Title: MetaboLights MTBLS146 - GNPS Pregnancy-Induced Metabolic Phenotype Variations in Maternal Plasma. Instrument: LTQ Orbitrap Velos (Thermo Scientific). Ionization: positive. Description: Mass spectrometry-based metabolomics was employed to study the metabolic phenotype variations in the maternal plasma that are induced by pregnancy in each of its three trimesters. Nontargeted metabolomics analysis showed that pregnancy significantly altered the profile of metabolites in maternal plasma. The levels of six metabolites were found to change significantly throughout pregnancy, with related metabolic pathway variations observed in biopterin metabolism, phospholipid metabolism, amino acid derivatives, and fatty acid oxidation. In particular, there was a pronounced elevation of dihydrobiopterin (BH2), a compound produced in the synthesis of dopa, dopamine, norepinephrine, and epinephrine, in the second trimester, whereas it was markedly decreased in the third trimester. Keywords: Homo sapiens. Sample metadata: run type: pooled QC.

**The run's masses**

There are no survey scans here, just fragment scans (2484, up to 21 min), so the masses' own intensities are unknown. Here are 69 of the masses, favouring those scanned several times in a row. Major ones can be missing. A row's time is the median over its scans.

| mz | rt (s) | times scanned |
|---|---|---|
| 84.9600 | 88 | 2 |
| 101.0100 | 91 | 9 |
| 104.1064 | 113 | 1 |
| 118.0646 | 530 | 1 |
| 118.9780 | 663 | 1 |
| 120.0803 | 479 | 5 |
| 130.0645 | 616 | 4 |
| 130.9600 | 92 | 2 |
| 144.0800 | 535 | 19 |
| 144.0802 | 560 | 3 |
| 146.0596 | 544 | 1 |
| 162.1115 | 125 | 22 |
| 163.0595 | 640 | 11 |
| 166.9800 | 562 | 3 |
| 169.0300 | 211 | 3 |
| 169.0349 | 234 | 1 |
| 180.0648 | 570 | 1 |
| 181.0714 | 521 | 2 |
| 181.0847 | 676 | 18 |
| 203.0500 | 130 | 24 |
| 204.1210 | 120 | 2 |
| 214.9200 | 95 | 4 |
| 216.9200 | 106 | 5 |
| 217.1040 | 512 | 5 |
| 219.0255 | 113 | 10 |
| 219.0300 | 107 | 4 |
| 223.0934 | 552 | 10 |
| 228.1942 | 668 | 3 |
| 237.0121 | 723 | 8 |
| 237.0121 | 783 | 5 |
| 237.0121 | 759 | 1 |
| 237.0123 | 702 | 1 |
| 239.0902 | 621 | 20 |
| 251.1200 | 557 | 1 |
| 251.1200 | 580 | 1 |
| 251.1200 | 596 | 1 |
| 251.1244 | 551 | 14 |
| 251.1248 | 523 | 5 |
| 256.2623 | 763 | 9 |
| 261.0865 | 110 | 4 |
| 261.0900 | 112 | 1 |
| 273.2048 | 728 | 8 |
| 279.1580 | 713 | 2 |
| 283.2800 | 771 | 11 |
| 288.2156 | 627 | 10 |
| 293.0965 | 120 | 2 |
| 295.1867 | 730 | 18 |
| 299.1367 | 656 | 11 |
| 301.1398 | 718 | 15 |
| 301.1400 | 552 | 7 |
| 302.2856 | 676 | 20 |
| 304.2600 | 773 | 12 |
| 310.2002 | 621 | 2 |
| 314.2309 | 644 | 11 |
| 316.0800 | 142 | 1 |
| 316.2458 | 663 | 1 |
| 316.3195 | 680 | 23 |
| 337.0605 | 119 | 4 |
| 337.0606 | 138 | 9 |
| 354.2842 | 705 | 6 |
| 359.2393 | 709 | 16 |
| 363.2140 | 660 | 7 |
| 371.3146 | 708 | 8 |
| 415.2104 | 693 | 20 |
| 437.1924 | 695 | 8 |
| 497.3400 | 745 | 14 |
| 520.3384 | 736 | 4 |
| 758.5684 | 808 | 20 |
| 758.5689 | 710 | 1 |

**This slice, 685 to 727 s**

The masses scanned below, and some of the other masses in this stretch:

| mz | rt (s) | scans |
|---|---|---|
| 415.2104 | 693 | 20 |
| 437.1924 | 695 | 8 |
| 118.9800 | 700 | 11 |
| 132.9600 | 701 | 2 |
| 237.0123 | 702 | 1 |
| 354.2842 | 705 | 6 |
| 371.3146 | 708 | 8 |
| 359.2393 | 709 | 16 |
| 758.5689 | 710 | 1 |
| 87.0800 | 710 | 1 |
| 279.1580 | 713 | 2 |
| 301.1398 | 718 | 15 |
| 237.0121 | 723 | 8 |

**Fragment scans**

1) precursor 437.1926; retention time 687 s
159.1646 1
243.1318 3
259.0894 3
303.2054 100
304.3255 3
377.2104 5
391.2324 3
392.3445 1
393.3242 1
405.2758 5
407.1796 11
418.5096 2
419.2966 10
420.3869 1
Ion formula probably C24H30NaO6+. This ion alone may not settle the call.
Peak formulas, by exact mass: 407.1796 C23H28NaO5+ (loss of CH2O)

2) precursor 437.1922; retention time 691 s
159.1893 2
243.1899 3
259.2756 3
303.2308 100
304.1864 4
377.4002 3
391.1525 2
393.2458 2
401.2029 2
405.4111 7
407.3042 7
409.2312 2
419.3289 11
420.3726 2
Ion formula probably C24H30NaO6+. This ion alone may not settle the call. Some main peaks are unassigned, so the spectrum may be mixed.

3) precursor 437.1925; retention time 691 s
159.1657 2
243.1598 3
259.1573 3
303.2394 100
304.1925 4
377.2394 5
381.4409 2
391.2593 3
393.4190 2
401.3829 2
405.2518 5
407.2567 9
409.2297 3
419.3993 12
Ion formula probably C24H30NaO6+. This ion alone may not settle the call. Some main peaks are unassigned, so the spectrum may be mixed.

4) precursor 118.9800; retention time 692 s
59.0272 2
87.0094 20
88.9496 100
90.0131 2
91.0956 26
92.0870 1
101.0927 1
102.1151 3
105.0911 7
Reads as inorganic or metal-containing ion. This scan alone may not settle the call.

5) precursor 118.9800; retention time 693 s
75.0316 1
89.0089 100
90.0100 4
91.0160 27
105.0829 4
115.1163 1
Reads as inorganic or metal-containing ion. This scan alone may not settle the call.

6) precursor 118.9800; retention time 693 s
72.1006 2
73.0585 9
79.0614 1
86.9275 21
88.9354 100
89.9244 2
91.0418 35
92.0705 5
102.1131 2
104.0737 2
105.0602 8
Reads as inorganic or metal-containing ion. This scan alone may not settle the call.

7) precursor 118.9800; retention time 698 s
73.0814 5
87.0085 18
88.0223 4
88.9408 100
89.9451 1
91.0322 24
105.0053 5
Reads as inorganic or metal-containing ion. This scan alone may not settle the call.

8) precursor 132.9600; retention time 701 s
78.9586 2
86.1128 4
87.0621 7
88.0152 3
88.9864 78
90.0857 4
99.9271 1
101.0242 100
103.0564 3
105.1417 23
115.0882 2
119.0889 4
Reads as inorganic or metal-containing ion. This scan alone may not settle the call.

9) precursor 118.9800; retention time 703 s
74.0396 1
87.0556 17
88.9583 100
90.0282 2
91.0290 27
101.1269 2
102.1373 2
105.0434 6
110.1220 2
Reads as inorganic or metal-containing ion. This scan alone may not settle the call.

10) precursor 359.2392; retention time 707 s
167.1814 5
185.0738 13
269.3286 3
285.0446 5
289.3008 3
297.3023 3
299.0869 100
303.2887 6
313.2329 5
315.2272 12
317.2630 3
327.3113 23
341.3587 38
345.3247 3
Reads as siloxane background ion. This scan alone may not settle the call.

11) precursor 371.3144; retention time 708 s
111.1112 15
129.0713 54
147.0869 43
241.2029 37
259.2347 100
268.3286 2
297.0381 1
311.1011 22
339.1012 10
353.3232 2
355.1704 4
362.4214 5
Ion formula probably C22H43O4+. This scan alone may not settle the call. Some main peaks are unassigned, so the spectrum may be mixed.

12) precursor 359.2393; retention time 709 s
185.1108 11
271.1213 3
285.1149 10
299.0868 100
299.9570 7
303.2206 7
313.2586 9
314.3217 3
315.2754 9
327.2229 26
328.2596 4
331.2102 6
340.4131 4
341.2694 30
Reads as siloxane background ion. This scan alone may not settle the call.

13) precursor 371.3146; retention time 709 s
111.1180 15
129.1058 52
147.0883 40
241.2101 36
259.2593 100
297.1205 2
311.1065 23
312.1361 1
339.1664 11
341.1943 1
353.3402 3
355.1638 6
Ion formula probably C22H43O4+. This scan alone may not settle the call. Some main peaks are unassigned, so the spectrum may be mixed.

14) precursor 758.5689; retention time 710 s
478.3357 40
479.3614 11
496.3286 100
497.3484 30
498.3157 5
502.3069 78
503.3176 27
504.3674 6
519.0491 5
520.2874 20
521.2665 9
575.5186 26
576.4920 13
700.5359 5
Ion formula probably C42H81NO8P+. This scan alone may not settle the call.

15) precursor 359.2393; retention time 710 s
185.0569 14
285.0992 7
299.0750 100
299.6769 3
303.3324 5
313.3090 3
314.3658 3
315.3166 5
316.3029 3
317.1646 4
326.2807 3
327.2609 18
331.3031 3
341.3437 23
Reads as siloxane background ion. This scan alone may not settle the call.

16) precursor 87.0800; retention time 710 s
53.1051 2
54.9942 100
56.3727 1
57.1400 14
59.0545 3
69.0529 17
Ion formula probably C5H11O+. This scan alone may not settle the call. Some main peaks are unassigned, so the spectrum may be mixed.

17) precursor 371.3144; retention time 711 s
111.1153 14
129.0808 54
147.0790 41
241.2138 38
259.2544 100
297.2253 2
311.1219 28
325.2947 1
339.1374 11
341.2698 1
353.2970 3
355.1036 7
Ion formula probably C22H43O4+. This scan alone may not settle the call. Some main peaks are unassigned, so the spectrum may be mixed.

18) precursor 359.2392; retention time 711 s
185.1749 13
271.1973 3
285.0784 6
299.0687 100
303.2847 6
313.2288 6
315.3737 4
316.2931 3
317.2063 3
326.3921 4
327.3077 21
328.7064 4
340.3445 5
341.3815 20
Reads as siloxane background ion. This scan alone may not settle the call.

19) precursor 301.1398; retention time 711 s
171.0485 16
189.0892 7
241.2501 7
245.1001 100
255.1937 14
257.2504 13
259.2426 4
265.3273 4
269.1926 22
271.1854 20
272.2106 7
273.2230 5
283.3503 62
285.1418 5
Ion formula probably C16H22NaO4+. This ion alone may not settle the call. Some main peaks are unassigned, so the spectrum may be mixed.

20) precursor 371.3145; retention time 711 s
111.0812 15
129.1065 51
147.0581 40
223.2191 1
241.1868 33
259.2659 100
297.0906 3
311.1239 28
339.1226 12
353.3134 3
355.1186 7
Ion formula probably C22H43O4+. This scan alone may not settle the call. Some main peaks are unassigned, so the spectrum may be mixed.

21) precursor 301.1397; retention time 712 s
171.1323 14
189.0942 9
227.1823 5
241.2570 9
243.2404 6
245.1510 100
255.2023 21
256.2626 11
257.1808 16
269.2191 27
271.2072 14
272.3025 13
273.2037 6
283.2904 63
Ion formula probably C16H22NaO4+. This ion alone may not settle the call. Some main peaks are unassigned, so the spectrum may be mixed.

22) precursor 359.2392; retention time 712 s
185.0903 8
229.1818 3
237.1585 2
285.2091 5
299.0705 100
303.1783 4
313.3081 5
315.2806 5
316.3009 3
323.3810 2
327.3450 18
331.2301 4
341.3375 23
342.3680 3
Reads as siloxane background ion. This scan alone may not settle the call.

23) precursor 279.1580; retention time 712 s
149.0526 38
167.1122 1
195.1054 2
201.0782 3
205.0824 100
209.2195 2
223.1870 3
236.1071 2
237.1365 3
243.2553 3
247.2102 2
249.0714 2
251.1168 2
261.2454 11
Ion formula probably C16H23O4+. This scan alone may not settle the call. Some main peaks are unassigned, so the spectrum may be mixed.

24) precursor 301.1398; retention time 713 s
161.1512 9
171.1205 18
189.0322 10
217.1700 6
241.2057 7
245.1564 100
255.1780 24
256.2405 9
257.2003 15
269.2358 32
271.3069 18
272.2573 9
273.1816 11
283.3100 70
Ion formula probably C16H22NaO4+. This ion alone may not settle the call. Some main peaks are unassigned, so the spectrum may be mixed.

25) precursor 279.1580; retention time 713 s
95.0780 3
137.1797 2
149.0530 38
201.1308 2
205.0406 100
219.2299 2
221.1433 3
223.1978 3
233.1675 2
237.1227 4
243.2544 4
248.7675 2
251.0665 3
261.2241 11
Ion formula probably C16H23O4+. This scan alone may not settle the call. Some main peaks are unassigned, so the spectrum may be mixed.

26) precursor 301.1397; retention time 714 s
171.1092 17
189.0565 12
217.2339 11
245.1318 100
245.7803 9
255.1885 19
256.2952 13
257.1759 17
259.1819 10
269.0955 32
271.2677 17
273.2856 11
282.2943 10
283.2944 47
Ion formula probably C16H22NaO4+. This ion alone may not settle the call. Some main peaks are unassigned, so the spectrum may be mixed.

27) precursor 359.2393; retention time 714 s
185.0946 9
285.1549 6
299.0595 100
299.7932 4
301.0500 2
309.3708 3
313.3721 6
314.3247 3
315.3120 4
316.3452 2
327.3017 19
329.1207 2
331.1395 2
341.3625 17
Reads as siloxane background ion. This scan alone may not settle the call.

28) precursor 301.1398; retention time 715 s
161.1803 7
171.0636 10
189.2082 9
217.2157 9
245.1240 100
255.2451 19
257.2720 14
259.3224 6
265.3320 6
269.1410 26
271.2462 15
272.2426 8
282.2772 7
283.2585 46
Ion formula probably C16H22NaO4+. This ion alone may not settle the call. Some main peaks are unassigned, so the spectrum may be mixed.

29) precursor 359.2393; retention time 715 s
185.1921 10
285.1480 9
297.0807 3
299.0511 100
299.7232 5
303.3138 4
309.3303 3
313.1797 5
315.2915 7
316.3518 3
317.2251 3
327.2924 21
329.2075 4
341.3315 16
Reads as siloxane background ion. This scan alone may not settle the call.

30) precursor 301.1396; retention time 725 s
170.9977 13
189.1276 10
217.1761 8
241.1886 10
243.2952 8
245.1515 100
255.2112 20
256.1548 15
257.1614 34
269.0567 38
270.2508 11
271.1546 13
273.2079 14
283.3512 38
Ion formula probably C16H22NaO4+. This ion alone may not settle the call. Some main peaks are unassigned, so the spectrum may be mixed.

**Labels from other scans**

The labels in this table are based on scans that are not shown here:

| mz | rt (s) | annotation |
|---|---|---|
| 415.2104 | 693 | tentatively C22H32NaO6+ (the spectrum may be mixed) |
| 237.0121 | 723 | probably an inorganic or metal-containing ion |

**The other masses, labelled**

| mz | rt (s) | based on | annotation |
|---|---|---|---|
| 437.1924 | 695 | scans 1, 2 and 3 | tentatively C24H30NaO6+ |
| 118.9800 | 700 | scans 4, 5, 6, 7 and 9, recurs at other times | probably an inorganic or metal-containing ion (perhaps background, or a peak's tail) |
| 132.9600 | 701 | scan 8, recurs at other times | probably an inorganic or metal-containing ion (perhaps background, or a peak's tail) |
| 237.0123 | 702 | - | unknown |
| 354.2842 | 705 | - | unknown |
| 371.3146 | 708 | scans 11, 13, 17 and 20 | tentatively C22H43O4+ (the spectrum may be mixed) |
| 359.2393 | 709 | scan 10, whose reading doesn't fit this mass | unknown |
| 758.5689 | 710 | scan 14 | tentatively C42H81NO8P+ |
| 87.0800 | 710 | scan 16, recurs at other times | tentatively C5H11O+ (the spectrum may be mixed) (perhaps background, or a peak's tail) |
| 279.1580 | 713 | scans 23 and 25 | tentatively C16H23O4+ (the spectrum may be mixed) |
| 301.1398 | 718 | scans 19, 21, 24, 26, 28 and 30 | tentatively C16H22NaO4+ (the spectrum may be mixed) |